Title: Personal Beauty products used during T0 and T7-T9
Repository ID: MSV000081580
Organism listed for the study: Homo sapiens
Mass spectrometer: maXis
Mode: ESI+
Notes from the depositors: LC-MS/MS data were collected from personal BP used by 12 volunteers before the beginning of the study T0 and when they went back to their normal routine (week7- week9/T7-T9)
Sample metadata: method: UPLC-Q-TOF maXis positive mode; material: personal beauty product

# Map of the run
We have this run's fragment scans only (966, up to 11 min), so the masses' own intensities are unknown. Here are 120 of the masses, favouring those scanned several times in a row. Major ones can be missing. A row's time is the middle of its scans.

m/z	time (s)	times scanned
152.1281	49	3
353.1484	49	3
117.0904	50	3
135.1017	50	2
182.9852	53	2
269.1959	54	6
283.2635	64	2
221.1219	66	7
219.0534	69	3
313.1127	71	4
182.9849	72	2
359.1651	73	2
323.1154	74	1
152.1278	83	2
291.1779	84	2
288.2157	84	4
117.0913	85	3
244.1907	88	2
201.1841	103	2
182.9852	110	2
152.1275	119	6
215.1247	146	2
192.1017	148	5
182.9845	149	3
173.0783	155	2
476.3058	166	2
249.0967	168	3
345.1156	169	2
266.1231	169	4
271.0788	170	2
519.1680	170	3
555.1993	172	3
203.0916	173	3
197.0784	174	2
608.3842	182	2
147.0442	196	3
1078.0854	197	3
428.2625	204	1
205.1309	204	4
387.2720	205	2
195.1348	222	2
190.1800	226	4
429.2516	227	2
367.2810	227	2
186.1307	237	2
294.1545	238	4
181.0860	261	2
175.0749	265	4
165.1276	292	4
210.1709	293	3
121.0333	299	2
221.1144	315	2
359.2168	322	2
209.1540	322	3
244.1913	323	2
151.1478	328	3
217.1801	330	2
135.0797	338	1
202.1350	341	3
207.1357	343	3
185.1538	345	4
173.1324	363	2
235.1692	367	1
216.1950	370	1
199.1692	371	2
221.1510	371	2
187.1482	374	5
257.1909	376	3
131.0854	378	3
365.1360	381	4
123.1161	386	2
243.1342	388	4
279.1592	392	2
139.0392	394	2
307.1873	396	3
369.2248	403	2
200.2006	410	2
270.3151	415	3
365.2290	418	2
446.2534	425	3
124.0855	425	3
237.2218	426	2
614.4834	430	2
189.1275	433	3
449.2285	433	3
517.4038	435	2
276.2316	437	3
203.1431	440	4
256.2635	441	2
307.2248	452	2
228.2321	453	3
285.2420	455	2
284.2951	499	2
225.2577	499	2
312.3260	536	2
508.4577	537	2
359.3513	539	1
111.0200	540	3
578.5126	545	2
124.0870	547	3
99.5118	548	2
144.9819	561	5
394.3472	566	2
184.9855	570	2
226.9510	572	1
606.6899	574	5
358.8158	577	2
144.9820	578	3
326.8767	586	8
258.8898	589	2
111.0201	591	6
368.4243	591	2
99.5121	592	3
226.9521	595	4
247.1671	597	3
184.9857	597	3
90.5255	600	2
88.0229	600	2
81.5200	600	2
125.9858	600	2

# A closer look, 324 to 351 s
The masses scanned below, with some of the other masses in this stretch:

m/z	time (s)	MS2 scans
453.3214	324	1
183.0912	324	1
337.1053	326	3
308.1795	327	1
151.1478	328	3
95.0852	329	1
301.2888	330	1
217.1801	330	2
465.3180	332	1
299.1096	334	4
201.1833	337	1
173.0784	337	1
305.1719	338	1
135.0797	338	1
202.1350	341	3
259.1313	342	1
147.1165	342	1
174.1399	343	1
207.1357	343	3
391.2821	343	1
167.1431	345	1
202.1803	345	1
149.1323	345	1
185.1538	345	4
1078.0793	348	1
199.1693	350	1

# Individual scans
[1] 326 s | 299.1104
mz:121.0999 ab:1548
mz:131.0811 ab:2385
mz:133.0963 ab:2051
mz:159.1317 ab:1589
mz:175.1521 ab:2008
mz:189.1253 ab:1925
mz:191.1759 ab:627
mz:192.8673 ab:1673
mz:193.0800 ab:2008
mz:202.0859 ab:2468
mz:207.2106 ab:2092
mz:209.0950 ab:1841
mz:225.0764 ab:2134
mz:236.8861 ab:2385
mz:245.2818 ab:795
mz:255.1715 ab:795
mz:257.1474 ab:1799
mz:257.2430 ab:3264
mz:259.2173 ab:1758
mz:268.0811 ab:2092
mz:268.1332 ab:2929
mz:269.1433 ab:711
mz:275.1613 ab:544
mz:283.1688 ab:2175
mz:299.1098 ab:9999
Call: Tentative composition C12H20NaO7+. This ion alone may not settle the call. Some main peaks are unassigned, so the spectrum may be mixed.

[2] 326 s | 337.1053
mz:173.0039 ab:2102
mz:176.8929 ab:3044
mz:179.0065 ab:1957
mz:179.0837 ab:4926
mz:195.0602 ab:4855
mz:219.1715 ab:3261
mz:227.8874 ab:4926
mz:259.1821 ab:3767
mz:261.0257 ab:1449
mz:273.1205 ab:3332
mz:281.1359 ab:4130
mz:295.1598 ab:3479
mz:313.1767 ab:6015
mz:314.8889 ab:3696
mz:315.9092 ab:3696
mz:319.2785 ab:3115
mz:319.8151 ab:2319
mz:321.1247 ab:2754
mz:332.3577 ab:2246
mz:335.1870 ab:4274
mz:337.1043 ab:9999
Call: Tentative composition C18H18NaO5+. This ion alone may not settle the call. Some main peaks are unassigned, so the spectrum may be mixed.

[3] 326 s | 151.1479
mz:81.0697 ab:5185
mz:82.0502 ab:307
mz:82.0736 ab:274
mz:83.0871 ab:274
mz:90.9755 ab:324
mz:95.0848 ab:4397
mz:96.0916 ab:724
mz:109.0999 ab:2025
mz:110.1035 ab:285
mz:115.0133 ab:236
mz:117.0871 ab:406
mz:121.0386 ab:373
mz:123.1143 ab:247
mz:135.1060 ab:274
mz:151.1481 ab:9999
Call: Composition C11H19+; not identified further. A better scan would help confirm this. Confidence 0.96.
Peak assignments: 81.0697 C6H9+ (loss of C5H10); 95.0848 C7H11+ (loss of C4H8); 109.0999 C8H13+ (loss of C3H6); 151.1481 C11H19+ (precursor)

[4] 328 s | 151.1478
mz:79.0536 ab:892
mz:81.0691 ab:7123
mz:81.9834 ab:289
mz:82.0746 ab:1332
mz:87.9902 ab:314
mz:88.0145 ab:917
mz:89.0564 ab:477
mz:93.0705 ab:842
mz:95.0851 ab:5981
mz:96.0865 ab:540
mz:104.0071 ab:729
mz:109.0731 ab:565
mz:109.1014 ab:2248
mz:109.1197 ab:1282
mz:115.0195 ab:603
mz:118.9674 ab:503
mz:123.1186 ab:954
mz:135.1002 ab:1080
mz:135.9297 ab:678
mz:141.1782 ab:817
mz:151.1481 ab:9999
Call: Composition C11H19+; not identified further. Confidence 0.98.
Peak assignments: 79.0536 C6H7+ (loss of C5H12); 81.0691 C6H9+ (loss of C5H10); 93.0705 C7H9+ (loss of C4H10); 95.0851 C7H11+ (loss of C4H8); 109.1014 C8H13+ (loss of C3H6); 151.1481 C11H19+ (precursor)

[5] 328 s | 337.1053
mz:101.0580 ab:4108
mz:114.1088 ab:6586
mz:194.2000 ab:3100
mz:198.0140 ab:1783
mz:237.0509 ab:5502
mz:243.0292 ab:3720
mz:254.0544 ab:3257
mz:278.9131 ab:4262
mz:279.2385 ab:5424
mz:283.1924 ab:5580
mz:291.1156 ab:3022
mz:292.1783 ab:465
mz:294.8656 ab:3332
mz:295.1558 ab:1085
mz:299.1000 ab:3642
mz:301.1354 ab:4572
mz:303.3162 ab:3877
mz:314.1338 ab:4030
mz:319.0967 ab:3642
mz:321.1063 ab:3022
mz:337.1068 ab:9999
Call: Tentative composition C18H18NaO5+. This ion alone may not settle the call. Some main peaks are unassigned, so the spectrum may be mixed.

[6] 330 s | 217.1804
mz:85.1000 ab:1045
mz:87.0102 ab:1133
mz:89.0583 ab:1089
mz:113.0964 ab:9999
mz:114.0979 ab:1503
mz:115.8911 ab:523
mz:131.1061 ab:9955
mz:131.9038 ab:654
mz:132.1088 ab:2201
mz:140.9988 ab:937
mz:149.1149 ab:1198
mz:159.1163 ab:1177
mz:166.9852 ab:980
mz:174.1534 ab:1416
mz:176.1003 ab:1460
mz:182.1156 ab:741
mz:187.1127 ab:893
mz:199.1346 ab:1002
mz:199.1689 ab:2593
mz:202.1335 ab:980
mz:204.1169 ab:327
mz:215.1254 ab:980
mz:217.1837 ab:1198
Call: Tentative composition C12H25O3+. Confidence 0.84.
Possible structures for C12H24O3 [M+H]+ (probability): 5-hydroxypentyl heptanoate, CCCCCCC(=O)OCCCCCO: 0.38; 4-hydroxypentyl heptanoate, CCCCCCC(=O)OCCCC(C)O: 0.05; 2-hydroxypentyl heptanoate, CCCCCCC(=O)OCC(O)CCC: 0.03; none of these: 0.54
Peak assignments: 85.1000 C6H13+; 113.0964 C7H13O+; 131.1061 C7H15O2+ (loss of C5H10O); 199.1689 C12H23O2+ (loss of H2O)

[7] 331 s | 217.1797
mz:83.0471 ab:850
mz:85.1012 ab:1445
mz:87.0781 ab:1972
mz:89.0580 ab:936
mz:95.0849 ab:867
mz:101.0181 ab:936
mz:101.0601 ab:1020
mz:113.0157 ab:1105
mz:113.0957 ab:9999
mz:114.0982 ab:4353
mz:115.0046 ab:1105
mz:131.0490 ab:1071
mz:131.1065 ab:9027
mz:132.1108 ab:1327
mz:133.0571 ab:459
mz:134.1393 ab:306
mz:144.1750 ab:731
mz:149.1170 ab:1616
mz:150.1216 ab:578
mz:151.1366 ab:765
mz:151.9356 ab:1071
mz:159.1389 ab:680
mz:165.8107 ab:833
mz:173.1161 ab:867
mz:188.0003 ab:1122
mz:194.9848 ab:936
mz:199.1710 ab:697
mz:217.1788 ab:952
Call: Likely formula C12H24O3 ([M+H]+, ion C12H25O3+). Confidence 0.77.
Possible structures for C12H24O3 [M+H]+ (probability): 5-hydroxypentyl heptanoate, CCCCCCC(=O)OCCCCCO: 0.20; 2-hydroxypentyl heptanoate, CCCCCCC(=O)OCC(O)CCC: 0.05; 2-hydroxypentan-3-yl heptanoate, CCCCCCC(=O)OC(CC)C(C)O: 0.04; none of these: 0.71
Peak assignments: 85.1012 C6H13+; 95.0849 C7H11+; 101.0601 C5H9O2+; 113.0957 C7H13O+; 131.1065 C7H15O2+ (loss of C5H10O); 149.1170 C7H17O3+ (loss of C5H8); 159.1389 C9H19O2+ (loss of C3H6O); 173.1161 C9H17O3+ (loss of C3H8); 217.1788 C12H25O3+ (precursor)

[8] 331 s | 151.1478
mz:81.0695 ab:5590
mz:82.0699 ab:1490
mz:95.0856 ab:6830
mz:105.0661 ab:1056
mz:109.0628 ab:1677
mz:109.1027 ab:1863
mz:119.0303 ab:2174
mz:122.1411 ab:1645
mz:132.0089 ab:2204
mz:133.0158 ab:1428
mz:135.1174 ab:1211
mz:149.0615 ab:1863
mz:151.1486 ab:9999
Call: Composition C11H19+; not identified further.

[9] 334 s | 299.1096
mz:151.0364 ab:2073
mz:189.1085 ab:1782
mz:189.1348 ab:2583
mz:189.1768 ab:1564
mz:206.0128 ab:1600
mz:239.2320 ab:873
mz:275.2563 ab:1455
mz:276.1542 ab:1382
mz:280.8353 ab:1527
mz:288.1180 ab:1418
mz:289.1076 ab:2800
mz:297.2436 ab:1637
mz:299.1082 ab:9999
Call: Composition C12H20NaO7+; not identified further. This ion alone may not settle the call.

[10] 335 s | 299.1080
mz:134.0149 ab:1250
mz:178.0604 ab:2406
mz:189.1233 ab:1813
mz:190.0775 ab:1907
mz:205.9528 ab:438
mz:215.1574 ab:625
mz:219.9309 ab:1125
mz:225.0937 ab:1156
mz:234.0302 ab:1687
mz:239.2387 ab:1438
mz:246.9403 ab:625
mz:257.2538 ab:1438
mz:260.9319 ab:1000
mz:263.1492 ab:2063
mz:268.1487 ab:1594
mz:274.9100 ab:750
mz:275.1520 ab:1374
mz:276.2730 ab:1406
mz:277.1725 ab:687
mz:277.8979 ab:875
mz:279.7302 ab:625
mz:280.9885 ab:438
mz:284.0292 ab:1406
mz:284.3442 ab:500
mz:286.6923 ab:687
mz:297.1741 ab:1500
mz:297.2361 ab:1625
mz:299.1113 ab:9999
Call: Tentative composition C12H20NaO7+. This ion alone may not settle the call.

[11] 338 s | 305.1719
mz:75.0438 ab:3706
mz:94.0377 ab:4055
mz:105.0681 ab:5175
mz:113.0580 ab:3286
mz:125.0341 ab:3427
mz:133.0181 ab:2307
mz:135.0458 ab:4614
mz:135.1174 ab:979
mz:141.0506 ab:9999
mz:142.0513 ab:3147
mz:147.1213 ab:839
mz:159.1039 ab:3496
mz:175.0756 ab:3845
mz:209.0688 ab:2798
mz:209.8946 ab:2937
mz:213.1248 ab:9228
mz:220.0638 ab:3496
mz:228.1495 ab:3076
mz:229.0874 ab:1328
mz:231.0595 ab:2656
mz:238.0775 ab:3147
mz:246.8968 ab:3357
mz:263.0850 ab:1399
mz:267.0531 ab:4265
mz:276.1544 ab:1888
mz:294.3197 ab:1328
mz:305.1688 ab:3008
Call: By mass alone: 135.1174 C10H15+, 75.0438 C3H7O2+. No confident formula. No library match.

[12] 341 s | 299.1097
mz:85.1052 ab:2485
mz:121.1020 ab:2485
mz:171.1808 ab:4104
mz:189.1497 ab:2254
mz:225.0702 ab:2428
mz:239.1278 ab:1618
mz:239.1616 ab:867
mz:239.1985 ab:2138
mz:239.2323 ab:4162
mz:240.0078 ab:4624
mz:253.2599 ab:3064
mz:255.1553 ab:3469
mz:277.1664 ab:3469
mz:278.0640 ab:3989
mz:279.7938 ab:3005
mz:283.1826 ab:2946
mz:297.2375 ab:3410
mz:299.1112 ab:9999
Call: Composition C12H20NaO7+; not identified further. This ion alone may not settle the call. Some main peaks are unassigned, so the spectrum may be mixed.

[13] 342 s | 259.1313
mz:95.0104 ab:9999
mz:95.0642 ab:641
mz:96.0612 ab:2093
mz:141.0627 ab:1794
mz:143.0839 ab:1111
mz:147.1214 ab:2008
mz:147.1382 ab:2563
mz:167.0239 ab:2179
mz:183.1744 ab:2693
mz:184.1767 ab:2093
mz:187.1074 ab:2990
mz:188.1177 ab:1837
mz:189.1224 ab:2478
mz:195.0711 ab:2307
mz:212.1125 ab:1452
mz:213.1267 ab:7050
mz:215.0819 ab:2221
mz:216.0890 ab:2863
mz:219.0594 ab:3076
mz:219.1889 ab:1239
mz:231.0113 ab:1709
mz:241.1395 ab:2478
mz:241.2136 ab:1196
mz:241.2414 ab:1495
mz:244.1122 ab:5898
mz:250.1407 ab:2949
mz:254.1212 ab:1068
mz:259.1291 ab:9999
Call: Precursor loses CH2O2 to 213.1267. By mass alone: 147.1382 C8H19O2+. No confident formula. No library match.

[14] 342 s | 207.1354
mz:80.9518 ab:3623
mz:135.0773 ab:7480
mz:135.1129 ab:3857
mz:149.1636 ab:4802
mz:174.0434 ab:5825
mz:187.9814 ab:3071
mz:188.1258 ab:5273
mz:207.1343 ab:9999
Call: Tentative composition C11H20NaO2+.

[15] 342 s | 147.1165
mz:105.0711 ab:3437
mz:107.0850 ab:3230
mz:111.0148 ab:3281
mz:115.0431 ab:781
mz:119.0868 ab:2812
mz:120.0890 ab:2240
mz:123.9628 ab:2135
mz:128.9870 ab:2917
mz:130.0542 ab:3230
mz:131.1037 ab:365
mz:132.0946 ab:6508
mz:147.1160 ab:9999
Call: Tentative composition C11H15+. Confidence 0.79.
Peak assignments: 105.0711 C8H9+ (loss of C3H6); 107.0850 C8H11+ (loss of C3H4); 119.0868 C9H11+ (loss of C2H4); 147.1160 C11H15+ (precursor)

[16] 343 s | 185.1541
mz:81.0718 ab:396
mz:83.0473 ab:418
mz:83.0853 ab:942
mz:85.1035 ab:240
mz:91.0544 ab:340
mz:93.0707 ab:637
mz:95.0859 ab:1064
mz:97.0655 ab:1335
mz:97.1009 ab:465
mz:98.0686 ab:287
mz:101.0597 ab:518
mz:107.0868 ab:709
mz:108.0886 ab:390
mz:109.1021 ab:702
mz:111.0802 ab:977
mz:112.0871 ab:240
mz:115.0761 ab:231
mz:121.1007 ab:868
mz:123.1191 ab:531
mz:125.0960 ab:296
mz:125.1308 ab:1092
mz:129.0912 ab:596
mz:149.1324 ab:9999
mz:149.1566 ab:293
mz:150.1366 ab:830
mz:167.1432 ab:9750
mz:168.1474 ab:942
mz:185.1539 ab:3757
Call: [M+H]+ of C11H20O2; probably delta-Undecalactone, CCCCCCC1CCCC(=O)O1 or a near isomer. Confidence 0.90.
Possible structures for C11H20O2 [M+H]+ (probability): delta-Undecalactone, CCCCCCC1CCCC(=O)O1: 0.19; CCCCCCC1(C)CCC(=O)O1: 0.07; none of these: 0.74
Peak assignments: 83.0853 C6H11+; 93.0707 C7H9+; 95.0859 C7H11+ (loss of C4H10O2); 97.0655 C6H9O+ (loss of C5H12O); 97.1009 C7H13+ (loss of C4H8O2); 101.0597 C5H9O2+ (loss of C6H12); 107.0868 C8H11+; 109.1021 C8H13+ (loss of C3H8O2); 111.0802 C7H11O+ (loss of C4H10O); 121.1007 C9H13+; 129.0912 C7H13O2+ (loss of C4H8); 149.1324 C11H17+ (loss of 2 H2O); 167.1432 C11H19O+ (loss of H2O); 185.1539 C11H21O2+ (precursor)

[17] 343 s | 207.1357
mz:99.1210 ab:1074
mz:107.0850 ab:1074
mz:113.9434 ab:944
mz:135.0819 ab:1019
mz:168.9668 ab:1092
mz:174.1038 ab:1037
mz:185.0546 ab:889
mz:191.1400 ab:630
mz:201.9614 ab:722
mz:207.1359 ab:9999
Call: Appears at about the same time as scan 16, and together they fit one molecule, C11H20O2, as [M+H]+ there and [M+Na]+ here. That would make the ion C11H20NaO2+.

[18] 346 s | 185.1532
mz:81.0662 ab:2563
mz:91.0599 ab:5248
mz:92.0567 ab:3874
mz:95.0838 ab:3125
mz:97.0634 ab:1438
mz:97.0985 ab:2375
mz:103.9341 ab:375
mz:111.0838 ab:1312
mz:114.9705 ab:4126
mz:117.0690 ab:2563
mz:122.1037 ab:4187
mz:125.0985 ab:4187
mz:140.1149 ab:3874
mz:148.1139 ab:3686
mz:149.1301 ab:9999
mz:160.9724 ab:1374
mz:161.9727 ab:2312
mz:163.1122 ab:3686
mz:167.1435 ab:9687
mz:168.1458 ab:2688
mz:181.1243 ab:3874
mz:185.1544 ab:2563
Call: Composition C11H21O2+; not identified further. Some main peaks are unassigned, so the spectrum may be mixed.

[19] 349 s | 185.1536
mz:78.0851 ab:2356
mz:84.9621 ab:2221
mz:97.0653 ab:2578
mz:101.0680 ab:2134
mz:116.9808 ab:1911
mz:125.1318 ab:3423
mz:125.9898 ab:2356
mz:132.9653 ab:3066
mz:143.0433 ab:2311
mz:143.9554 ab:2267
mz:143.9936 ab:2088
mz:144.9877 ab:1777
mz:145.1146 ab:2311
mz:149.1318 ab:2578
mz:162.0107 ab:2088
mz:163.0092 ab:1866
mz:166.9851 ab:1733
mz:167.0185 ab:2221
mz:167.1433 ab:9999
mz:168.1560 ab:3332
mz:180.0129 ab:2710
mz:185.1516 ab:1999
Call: Tentative composition C11H21O2+. Some main peaks are unassigned, so the spectrum may be mixed.

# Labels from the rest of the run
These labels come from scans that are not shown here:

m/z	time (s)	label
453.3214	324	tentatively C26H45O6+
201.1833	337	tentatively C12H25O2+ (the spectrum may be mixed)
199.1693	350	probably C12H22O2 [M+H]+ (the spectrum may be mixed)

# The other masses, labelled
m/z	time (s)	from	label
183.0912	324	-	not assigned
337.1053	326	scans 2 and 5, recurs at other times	tentatively C18H18NaO5+ (the spectrum may be mixed) (perhaps background, or a peak's tail)
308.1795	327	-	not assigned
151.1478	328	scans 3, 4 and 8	probably C11H19+
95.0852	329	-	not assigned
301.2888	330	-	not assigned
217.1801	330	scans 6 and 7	probably C12H24O3 [M+H]+
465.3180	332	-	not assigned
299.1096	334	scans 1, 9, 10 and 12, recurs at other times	tentatively C12H20NaO7+ (the spectrum may be mixed) (perhaps background, or a peak's tail)
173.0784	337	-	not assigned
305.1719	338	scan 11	not assigned
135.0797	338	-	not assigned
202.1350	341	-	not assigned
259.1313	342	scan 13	not assigned
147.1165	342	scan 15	tentatively C11H15+
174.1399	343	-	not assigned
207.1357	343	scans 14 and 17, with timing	probably [M+Na]+ of the molecule that gives 185.1538 (likely delta-Undecalactone or an isomer)
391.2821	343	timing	probably [2M+Na]+ of the molecule that gives 185.1538 (likely delta-Undecalactone or an isomer)
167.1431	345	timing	probably [M+H-H2O]+ of the molecule that gives 185.1538 (likely delta-Undecalactone or an isomer)
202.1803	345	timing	probably [M+NH4]+ of the molecule that gives 185.1538 (likely delta-Undecalactone or an isomer)
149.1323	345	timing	probably [M+H-2H2O]+ of the molecule that gives 185.1538 (likely delta-Undecalactone or an isomer)
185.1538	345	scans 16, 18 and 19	likely delta-Undecalactone or an isomer, C11H20O2 [M+H]+
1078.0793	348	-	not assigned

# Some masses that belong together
- At 345 s, 6 masses probably come from one molecule, likely delta-Undecalactone or an isomer (C11H20O2): 185.1538 [M+H]+, 207.1357 [M+Na]+, 202.1803 [M+NH4]+, 167.1431 [M+H-H2O]+, 149.1323 [M+H-2H2O]+ and 391.2821 [2M+Na]+.